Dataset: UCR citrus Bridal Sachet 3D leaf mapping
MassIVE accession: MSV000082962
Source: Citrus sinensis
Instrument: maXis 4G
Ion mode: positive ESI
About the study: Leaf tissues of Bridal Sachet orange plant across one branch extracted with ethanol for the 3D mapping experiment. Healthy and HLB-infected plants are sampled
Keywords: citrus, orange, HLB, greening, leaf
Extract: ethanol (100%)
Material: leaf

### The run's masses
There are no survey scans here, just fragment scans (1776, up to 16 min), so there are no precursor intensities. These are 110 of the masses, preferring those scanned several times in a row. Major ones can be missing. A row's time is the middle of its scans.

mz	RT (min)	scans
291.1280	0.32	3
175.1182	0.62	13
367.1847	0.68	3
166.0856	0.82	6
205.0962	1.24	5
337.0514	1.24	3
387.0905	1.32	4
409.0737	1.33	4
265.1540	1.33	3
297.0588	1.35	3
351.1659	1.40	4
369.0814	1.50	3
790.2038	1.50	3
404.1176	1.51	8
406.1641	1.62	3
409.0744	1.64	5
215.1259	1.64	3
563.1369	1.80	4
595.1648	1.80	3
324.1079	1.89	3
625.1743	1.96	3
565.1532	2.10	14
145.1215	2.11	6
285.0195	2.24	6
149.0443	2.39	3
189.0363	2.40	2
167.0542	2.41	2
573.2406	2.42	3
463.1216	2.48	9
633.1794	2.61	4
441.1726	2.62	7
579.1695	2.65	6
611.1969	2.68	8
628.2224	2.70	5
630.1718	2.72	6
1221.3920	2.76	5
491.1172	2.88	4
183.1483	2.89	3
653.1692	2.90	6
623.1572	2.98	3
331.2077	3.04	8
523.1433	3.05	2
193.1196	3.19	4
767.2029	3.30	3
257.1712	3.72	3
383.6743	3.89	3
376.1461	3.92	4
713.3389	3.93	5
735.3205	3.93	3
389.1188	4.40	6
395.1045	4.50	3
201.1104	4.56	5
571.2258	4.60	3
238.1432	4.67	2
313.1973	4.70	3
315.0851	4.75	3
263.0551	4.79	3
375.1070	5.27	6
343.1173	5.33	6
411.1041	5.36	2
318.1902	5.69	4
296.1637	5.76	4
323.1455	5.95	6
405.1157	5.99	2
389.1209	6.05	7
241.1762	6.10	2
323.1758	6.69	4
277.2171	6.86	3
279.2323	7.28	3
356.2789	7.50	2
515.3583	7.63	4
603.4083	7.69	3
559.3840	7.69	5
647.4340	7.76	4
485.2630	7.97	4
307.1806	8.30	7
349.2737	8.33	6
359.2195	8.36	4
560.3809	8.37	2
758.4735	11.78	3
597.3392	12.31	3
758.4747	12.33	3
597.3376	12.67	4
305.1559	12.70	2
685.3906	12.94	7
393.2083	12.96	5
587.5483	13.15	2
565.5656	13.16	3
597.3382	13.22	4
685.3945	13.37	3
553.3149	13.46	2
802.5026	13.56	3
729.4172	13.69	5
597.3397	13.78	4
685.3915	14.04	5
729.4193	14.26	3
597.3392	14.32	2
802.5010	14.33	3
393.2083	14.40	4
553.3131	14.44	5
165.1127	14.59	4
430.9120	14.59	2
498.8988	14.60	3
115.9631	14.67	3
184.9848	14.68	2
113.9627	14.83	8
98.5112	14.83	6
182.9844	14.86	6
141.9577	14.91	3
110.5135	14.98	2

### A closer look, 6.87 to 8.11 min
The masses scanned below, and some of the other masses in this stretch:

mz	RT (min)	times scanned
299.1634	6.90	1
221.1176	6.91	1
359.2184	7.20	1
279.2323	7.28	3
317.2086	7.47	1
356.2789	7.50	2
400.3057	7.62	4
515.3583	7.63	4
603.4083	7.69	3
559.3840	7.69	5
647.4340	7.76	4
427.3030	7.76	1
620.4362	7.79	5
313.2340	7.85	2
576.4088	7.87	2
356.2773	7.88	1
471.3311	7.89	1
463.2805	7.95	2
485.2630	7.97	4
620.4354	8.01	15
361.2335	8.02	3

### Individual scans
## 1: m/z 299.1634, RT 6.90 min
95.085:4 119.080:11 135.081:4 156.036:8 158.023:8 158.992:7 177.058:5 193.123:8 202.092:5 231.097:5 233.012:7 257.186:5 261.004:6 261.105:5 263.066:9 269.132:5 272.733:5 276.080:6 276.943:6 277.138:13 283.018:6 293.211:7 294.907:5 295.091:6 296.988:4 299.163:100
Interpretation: Tentative composition C17H24NaO3+. Another ion of the same compound would help confirm this.

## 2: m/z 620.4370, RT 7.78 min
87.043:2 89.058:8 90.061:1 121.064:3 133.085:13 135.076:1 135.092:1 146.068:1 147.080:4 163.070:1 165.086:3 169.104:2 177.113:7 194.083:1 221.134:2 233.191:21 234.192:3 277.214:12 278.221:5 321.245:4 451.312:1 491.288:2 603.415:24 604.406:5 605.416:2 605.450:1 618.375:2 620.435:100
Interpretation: Ion formula C32H62NO10+; adduct and structure open. Class: Benzene and substituted derivatives.
Peaks: 87.043 C4H7O2+; 89.058 C4H9O2+; 121.064 C8H9O+; 133.085 C6H13O3+; 147.080 C10H11O+; 177.113 C8H17O4+; 221.134 C17H17+; 233.191 C16H25O+; 277.214 C18H29O2+; 491.288 C24H43O10+ (loss of C8H19N); 604.406 C31H58NO10+ (loss of CH4); 620.435 precursor

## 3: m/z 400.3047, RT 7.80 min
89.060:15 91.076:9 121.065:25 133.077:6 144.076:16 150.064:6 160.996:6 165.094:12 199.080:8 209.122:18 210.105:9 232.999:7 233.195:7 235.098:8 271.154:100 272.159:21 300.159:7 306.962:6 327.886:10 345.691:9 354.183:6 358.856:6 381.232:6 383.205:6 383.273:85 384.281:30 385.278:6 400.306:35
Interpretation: Ion formula C22H42NO5+; adduct and structure open. This scan alone may not settle the call.

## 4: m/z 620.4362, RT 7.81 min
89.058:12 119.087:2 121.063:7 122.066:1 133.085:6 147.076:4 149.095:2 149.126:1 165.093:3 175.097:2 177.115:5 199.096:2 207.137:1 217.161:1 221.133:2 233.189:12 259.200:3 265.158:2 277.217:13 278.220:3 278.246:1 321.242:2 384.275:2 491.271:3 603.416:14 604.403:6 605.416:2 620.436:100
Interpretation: Ion formula C32H62NO10+; adduct and structure open.
Peaks: 89.058 C4H9O2+; 121.063 C8H9O+; 133.085 C6H13O3+; 149.095 C10H13O+; 175.097 C8H15O4+; 199.096 C10H15O4+; 207.137 C13H19O2+; 221.133 C17H17+; 233.189 C16H25O+; 265.158 C19H21O+; 277.217 C18H29O2+; 278.246 C18H32NO+; 321.242 C20H33O3+; 384.275 C21H38NO5+; 604.403 C31H58NO10+ (loss of CH4); 620.436 precursor

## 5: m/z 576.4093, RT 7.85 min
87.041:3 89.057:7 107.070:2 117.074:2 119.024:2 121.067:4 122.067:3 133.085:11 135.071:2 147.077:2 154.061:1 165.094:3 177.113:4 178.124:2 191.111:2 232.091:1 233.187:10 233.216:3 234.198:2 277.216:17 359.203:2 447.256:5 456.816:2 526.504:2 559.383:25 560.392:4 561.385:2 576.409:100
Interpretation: Tentatively Anapoe-X-114, CC(C)(C)CC(C)(C)c1ccc(OCCOCCOCCOCCOCCOCCOCCOCCO)cc1 (C30H54O9, [M+NH4]+).
Peaks: 107.070 C4H11O3+; 133.085 C6H13O3+; 177.113 C8H17O4+; 178.124 C11H16NO+; 233.187 C16H25O+; 277.216 C18H29O2+; 359.203 C18H31O7+; 447.256 C22H39O9+ (loss of C8H19N); 559.383 C30H55O9+ (loss of NH3); 576.409 precursor
Structure candidates for C30H54O9 [M+NH4]+, most likely first: Anapoe-X-114, CC(C)(C)CC(C)(C)c1ccc(OCCOCCOCCOCCOCCOCCOCCOCCO)cc1: 0.55; CCCCCCCCc1ccc(OCCOCCOCCOCCOCCOCCOCCOCCO)cc1: 0.04; something else: 0.41

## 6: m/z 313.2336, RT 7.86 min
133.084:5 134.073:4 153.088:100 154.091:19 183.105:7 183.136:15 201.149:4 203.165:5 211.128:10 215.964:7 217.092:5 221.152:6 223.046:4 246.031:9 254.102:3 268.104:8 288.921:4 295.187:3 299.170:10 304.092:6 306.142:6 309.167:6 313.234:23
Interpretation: Tentatively Luperox 101, CC(C)(C)OOC(C)(C)CCC(C)(C)OOC(C)(C)C (C16H34O4, [M+Na]+). Another ion of the same compound would help confirm this.
Peaks: 153.088 C7H14NaO2+ (loss of C9H20O2); 183.136 C9H20NaO2+ (loss of C7H14O2); 203.165 C11H23O3+ (loss of C5H11NaO); 211.128 C10H20NaO3+ (loss of C6H14O); 313.234 precursor

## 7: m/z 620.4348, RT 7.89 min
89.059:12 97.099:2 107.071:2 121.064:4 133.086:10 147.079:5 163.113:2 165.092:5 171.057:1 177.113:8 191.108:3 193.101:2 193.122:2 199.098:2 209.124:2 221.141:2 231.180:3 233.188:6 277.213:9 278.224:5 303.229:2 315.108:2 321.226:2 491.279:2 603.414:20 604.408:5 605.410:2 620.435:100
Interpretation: Tentative composition C32H62NO10+. Class: Phenol ethers.
Peaks: 89.059 C4H9O2+; 107.071 C4H11O3+; 121.064 C8H9O+; 133.086 C6H13O3+; 147.079 C10H11O+; 177.113 C8H17O4+; 193.101 C15H13+; 193.122 C12H17O2+; 233.188 C16H25O+; 277.213 C18H29O2+; 303.229 C20H31O2+; 315.108 C14H19O8+; 321.226 C16H33O6+; 491.279 C24H43O10+ (loss of C8H19N); 603.414 C32H59O10+ (loss of NH3); 604.408 C31H58NO10+ (loss of CH4); 620.435 precursor

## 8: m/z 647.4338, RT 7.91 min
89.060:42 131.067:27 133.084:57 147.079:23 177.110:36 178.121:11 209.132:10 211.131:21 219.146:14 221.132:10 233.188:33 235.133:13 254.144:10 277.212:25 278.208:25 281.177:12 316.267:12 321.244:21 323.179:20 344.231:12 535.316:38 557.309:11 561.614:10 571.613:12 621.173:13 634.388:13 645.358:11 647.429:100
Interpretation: Tentative composition C34H63O11+. This scan alone may not settle the call.
Peaks: 89.060 C4H9O2+; 133.084 C6H13O3+; 147.079 C10H11O+; 177.110 C8H17O4+; 209.132 C16H17+; 211.131 C12H19O3+; 221.132 C17H17+; 233.188 C16H25O+; 235.133 C14H19O3+; 323.179 C25H23+; 647.429 precursor
Structure candidates for C34H62O11 [M+H]+, most likely first: Oxtoxynol-10, CC(C)(C)CC(C)(C)c1ccc(OCCOCCOCCOCCOCCOCCOCCOCCOCCOCCO)cc1: 0.13; CC(C)(C)c1ccc(OCCOCCOCCOCCOCCOCCOCCOCCOCCOCCO)c(C(C)(C)C)c1: 0.08; CCCCCCCCc1ccc(C(O)COCCOCCOCCOCCOCCOCCOCCOCCOCCO)cc1: 0.04; CCCCCCCCOCCOCCOCCOCCOCCOCCOCCOCCOCCOCCOc1ccccc1: 0.03; CCCCCCCCc1ccc(OCCOCCOCCOCCOCCOCCOCCOCCOCCOCCO)cc1: 0.03; something else: 0.69

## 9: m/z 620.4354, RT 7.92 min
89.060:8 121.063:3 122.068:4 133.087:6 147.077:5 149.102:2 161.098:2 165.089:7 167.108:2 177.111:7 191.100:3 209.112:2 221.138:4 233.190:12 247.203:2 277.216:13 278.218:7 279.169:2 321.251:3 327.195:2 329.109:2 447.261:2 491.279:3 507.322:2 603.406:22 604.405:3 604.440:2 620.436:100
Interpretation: Tentative composition C32H62NO10+. Class: Phenol ethers.
Peaks: 89.060 C4H9O2+; 121.063 C8H9O+; 165.089 C10H13O2+; 177.111 C8H17O4+; 221.138 C10H21O5+; 233.190 C16H25O+; 247.203 C17H27O+; 277.216 C18H29O2+; 327.195 C21H27O3+; 447.261 C22H39O9+ (loss of C10H23NO); 491.279 C24H43O10+ (loss of C8H19N); 603.406 C32H59O10+ (loss of NH3); 604.405 C31H58NO10+ (loss of CH4); 620.436 precursor

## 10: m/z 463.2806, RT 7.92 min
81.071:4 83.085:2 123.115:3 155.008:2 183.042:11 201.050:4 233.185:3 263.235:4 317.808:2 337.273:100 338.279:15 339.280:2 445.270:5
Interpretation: [M+H]+ of C23H43O7P; a weak lead is CCCCCC=CCC=CCCCCCCCC(=O)OCC(O)COP(=O)(O)OCC or something close to it. Class: Glycerophospholipids.
Peaks: 201.050 C5H14O6P+; 337.273 C21H37O3+ (loss of C2H7O4P); 445.270 C23H42O6P+ (loss of H2O)
Structure candidates for C23H43O7P [M+H]+, most likely first: CCCCCC=CCC=CCCCCCCCC(=O)OCC(O)COP(=O)(O)OCC: 0.41; CCCCCC=CCC=CCCCCCCCC(=O)OC(CO)COP(=O)(O)OCC (in silico): 0.05; something else: 0.54

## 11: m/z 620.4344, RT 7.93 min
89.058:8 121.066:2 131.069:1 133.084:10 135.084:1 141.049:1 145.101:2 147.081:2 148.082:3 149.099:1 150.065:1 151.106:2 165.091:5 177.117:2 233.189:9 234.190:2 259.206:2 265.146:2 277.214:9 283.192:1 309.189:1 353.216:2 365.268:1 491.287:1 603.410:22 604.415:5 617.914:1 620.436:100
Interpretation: Tentatively Igepal CA, CC(C)(C)CC(C)(C)c1ccc(OCCOCCOCCOCCOCCOCCOCCOCCOCCO)cc1 (C32H58O10, [M+NH4]+). Class: Benzene and substituted derivatives.
Peaks: 89.058 C4H9O2+; 131.069 C6H11O3+; 133.084 C6H13O3+; 145.101 C11H13+; 147.081 C10H11O+; 165.091 C10H13O2+; 233.189 C16H25O+; 259.206 C18H27O+; 277.214 C18H29O2+; 309.189 C14H29O7+; 353.216 C16H33O8+; 491.287 C24H43O10+ (loss of C8H19N); 603.410 C32H59O10+ (loss of NH3); 620.436 precursor
Structure candidates for C32H58O10 [M+NH4]+, most likely first: Igepal CA, CC(C)(C)CC(C)(C)c1ccc(OCCOCCOCCOCCOCCOCCOCCOCCOCCO)cc1: 0.56; CCCCCCCCc1ccc(OCCOCCOCCOCCOCCOCCOCCOCCOCCO)cc1: 0.13; something else: 0.31

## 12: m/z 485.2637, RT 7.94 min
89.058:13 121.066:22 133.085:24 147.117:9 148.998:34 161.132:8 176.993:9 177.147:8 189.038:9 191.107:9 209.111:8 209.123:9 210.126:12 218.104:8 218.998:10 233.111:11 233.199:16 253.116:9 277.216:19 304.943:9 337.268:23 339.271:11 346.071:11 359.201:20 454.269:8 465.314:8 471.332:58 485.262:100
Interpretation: Comes out with scan 10, and together they fit one molecule, C23H43O7P, as [M+H]+ there and [M+Na]+ here. That would make the ion C23H43NaO7P+.

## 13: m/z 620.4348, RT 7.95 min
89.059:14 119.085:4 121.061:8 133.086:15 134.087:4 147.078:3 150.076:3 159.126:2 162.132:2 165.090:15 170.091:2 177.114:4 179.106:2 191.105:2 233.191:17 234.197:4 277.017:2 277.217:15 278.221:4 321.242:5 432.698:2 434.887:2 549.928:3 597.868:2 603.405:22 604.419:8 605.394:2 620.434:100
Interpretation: Tentatively Igepal CA, CC(C)(C)CC(C)(C)c1ccc(OCCOCCOCCOCCOCCOCCOCCOCCOCCO)cc1 (C32H58O10, [M+NH4]+). Class: Benzene and substituted derivatives.
Peaks: 89.059 C4H9O2+; 119.085 C9H11+; 133.086 C6H13O3+; 150.076 C5H12NO4+; 165.090 C10H13O2+; 179.106 C11H15O2+; 191.105 C12H15O2+; 277.217 C18H29O2+; 321.242 C20H33O3+; 603.405 C32H59O10+ (loss of NH3); 620.434 precursor
Structure candidates for C32H58O10 [M+NH4]+, most likely first: Igepal CA, CC(C)(C)CC(C)(C)c1ccc(OCCOCCOCCOCCOCCOCCOCCOCCOCCO)cc1: 0.55; CCCCCCCCc1ccc(OCCOCCOCCOCCOCCOCCOCCOCCOCCO)cc1: 0.13; something else: 0.32

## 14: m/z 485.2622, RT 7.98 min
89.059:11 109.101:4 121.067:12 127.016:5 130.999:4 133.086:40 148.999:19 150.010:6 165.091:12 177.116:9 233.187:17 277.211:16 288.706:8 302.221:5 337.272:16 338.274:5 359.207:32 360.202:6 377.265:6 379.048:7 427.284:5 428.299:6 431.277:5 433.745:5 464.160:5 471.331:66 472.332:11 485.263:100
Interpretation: Appears at about the same time as scan 10, and the two masses fit one molecule, C23H43O7P, as [M+H]+ there and [M+Na]+ here. That would make the ion C23H43NaO7P+.

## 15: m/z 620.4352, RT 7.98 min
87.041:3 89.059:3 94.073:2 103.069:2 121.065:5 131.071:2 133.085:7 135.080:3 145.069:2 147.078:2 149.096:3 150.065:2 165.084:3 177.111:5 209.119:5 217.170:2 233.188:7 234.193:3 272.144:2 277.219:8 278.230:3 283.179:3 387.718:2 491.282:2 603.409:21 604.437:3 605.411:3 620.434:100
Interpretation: Tentative composition C32H62NO10+.
Peaks: 89.059 C4H9O2+; 121.065 C8H9O+; 131.071 C6H11O3+; 133.085 C6H13O3+; 135.080 C9H11O+; 149.096 C10H13O+; 177.111 C8H17O4+; 233.188 C16H25O+; 272.144 C20H18N+; 278.230 C14H32NO4+; 491.282 C24H43O10+ (loss of C8H19N); 603.409 C32H59O10+ (loss of NH3); 620.434 precursor

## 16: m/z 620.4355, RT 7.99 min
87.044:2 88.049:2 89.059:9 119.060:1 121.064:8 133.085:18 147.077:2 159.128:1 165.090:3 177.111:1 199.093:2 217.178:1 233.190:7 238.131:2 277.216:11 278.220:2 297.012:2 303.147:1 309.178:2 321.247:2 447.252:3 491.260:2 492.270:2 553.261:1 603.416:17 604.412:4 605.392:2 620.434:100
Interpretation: Likely formula C32H58O10 ([M+NH4]+, ion C32H62NO10+).
Peaks: 87.044 C4H7O2+; 89.059 C4H9O2+; 121.064 C8H9O+; 133.085 C6H13O3+; 165.090 C10H13O2+; 177.111 C8H17O4+; 217.178 C12H25O3+; 233.190 C16H25O+; 277.216 C18H29O2+; 620.434 precursor
Structure candidates for C32H58O10 [M+NH4]+, most likely first: CCCCCCCCc1ccc(OCCOCCOCCOCCOCCOCCOCCOCCOCCO)cc1: 0.44; CC(C)CCCCCc1ccc(OCCOCCOCCOCCOCCOCCOCCOCCOCCO)cc1: 0.10; something else: 0.46

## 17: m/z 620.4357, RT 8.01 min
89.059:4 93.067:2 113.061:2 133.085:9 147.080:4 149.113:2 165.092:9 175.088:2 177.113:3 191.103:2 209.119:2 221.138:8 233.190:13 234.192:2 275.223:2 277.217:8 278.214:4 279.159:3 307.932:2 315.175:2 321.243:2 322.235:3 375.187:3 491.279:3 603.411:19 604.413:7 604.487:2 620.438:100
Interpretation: Tentatively Igepal CA, CC(C)(C)CC(C)(C)c1ccc(OCCOCCOCCOCCOCCOCCOCCOCCOCCO)cc1 (C32H58O10, [M+NH4]+). Class: Benzene and substituted derivatives.
Peaks: 89.059 C4H9O2+; 133.085 C6H13O3+; 147.080 C10H11O+; 165.092 C10H13O2+; 221.138 C10H21O5+; 233.190 C16H25O+; 275.223 C15H31O4+; 277.217 C18H29O2+; 279.159 C16H23O4+; 315.175 C23H23O+; 321.243 C20H33O3+; 322.235 C19H32NO3+; 491.279 C24H43O10+ (loss of C8H19N); 603.411 C32H59O10+ (loss of NH3); 620.438 precursor
Structure candidates for C32H58O10 [M+NH4]+, most likely first: Igepal CA, CC(C)(C)CC(C)(C)c1ccc(OCCOCCOCCOCCOCCOCCOCCOCCOCCO)cc1: 0.55; CCCCCCCCc1ccc(OCCOCCOCCOCCOCCOCCOCCOCCOCCO)cc1: 0.13; something else: 0.32

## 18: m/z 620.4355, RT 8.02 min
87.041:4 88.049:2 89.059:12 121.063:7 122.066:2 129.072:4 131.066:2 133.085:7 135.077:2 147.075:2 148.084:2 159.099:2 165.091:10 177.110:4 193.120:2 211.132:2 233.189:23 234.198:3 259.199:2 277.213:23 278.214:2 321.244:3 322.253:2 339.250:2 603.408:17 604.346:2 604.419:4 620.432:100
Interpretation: Tentatively Igepal CA, CC(C)(C)CC(C)(C)c1ccc(OCCOCCOCCOCCOCCOCCOCCOCCOCCO)cc1 (C32H58O10, [M+NH4]+). Class: Benzene and substituted derivatives.
Peaks: 89.059 C4H9O2+; 121.063 C8H9O+; 133.085 C6H13O3+; 165.091 C10H13O2+; 211.132 C12H19O3+; 233.189 C16H25O+; 277.213 C18H29O2+; 322.253 C23H32N+; 339.250 C20H35O4+; 603.408 C32H59O10+ (loss of NH3)
Structure candidates for C32H58O10 [M+NH4]+, most likely first: Igepal CA, CC(C)(C)CC(C)(C)c1ccc(OCCOCCOCCOCCOCCOCCOCCOCCOCCO)cc1: 0.55; CCCCCCCCc1ccc(OCCOCCOCCOCCOCCOCCOCCOCCOCCO)cc1: 0.13; something else: 0.32

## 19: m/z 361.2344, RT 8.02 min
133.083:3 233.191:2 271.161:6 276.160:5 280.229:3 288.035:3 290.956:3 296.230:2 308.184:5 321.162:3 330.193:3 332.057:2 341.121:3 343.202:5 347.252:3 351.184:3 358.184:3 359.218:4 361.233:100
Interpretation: Tentative composition C20H34NaO4+. This scan alone may not settle the call.

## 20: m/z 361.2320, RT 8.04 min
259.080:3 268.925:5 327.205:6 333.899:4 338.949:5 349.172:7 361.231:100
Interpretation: Tentative composition C20H34NaO4+. This scan alone may not settle the call.

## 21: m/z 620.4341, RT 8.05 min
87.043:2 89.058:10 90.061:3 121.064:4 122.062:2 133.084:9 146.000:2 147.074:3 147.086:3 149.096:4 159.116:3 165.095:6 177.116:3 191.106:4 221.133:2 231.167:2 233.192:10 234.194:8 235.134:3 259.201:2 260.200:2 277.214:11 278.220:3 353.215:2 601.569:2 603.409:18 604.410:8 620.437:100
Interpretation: Likely formula C32H58O10 ([M+NH4]+, ion C32H62NO10+). Class: Phenol ethers.
Peaks: 87.043 C4H7O2+; 89.058 C4H9O2+; 121.064 C8H9O+; 149.096 C10H13O+; 159.116 C12H15+; 191.106 C12H15O2+; 221.133 C17H17+; 260.200 C17H26NO+; 277.214 C18H29O2+; 353.215 C16H33O8+; 603.409 C32H59O10+ (loss of NH3); 620.437 precursor
Structure candidates for C32H58O10 [M+NH4]+, most likely first: CCCCCCCCc1ccc(OCCOCCOCCOCCOCCOCCOCCOCCOCCO)cc1: 0.44; CC(C)CCCCCc1ccc(OCCOCCOCCOCCOCCOCCOCCOCCOCCO)cc1: 0.11; CCCCCCCCc1ccccc1OCCOCCOCCOCCOCCOCCOCCOCCOCCO: 0.03; something else: 0.42

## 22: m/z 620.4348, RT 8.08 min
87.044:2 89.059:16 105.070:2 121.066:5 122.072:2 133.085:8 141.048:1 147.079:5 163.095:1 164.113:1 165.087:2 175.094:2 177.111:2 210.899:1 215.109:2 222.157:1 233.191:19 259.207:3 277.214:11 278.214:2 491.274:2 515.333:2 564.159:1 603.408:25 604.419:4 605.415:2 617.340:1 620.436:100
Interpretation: Tentatively Igepal CA, CC(C)(C)CC(C)(C)c1ccc(OCCOCCOCCOCCOCCOCCOCCOCCOCCO)cc1 (C32H58O10, [M+NH4]+). Class: Benzene and substituted derivatives.
Peaks: 87.044 C4H7O2+; 89.059 C4H9O2+; 105.070 C8H9+; 121.066 C8H9O+; 133.085 C6H13O3+; 147.079 C10H11O+; 163.095 C7H15O4+; 177.111 C8H17O4+; 233.191 C16H25O+; 277.214 C18H29O2+; 603.408 C32H59O10+ (loss of NH3); 620.436 precursor
Structure candidates for C32H58O10 [M+NH4]+, most likely first: Igepal CA, CC(C)(C)CC(C)(C)c1ccc(OCCOCCOCCOCCOCCOCCOCCOCCOCCO)cc1: 0.55; CCCCCCCCc1ccc(OCCOCCOCCOCCOCCOCCOCCOCCOCCO)cc1: 0.13; something else: 0.32

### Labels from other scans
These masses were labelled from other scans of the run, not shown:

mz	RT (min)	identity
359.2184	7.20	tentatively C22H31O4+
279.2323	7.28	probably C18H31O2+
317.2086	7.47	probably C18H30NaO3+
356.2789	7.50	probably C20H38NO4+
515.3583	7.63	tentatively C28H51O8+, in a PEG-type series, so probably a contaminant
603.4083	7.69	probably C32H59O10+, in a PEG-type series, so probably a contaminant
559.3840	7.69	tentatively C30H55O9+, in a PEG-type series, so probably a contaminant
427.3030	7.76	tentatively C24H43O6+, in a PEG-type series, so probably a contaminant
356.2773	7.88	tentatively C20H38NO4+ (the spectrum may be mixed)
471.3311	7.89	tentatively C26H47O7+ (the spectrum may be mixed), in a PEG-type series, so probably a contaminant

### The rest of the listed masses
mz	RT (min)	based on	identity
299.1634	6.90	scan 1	tentatively C17H24NaO3+
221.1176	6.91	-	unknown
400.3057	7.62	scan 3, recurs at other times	probably C22H42NO5+ (perhaps background, or a peak's tail)
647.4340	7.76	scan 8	tentatively C34H63O11+, in a PEG-type series, so probably a contaminant
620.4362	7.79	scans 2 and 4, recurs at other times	C32H62NO10+ (perhaps background, or a peak's tail)
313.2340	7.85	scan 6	tentatively Luperox 101, C16H34O4 [M+Na]+, usually a lab contaminant
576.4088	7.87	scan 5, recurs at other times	tentatively Anapoe-X-114, C30H54O9 [M+NH4]+, usually a lab contaminant (perhaps background, or a peak's tail)
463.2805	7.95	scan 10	tentatively CCCCCC=CCC=CCCCCCCCC(=O)OCC(O)COP(=O)(O)OCC or an isomer, C23H43O7P [M+H]+
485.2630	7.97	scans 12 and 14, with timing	probably [M+Na]+ of the molecule that gives 463.2805 (tentatively CCCCCC=CCC=CCCCCCCCC(=O)OCC(O)COP(=O)(O)OCC or an isomer)
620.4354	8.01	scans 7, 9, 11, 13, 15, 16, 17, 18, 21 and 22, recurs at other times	tentatively Igepal CA, C32H58O10 [M+NH4]+, usually a lab contaminant (perhaps background, or a peak's tail)
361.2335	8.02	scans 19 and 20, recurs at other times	tentatively C20H34NaO4+ (perhaps background, or a peak's tail)

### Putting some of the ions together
- At 7.95 min, 2 masses probably come from one molecule, tentatively CCCCCC=CCC=CCCCCCCCC(=O)OCC(O)COP(=O)(O)OCC or an isomer (C23H43O7P): 463.2805 [M+H]+ and 485.2630 [M+Na]+.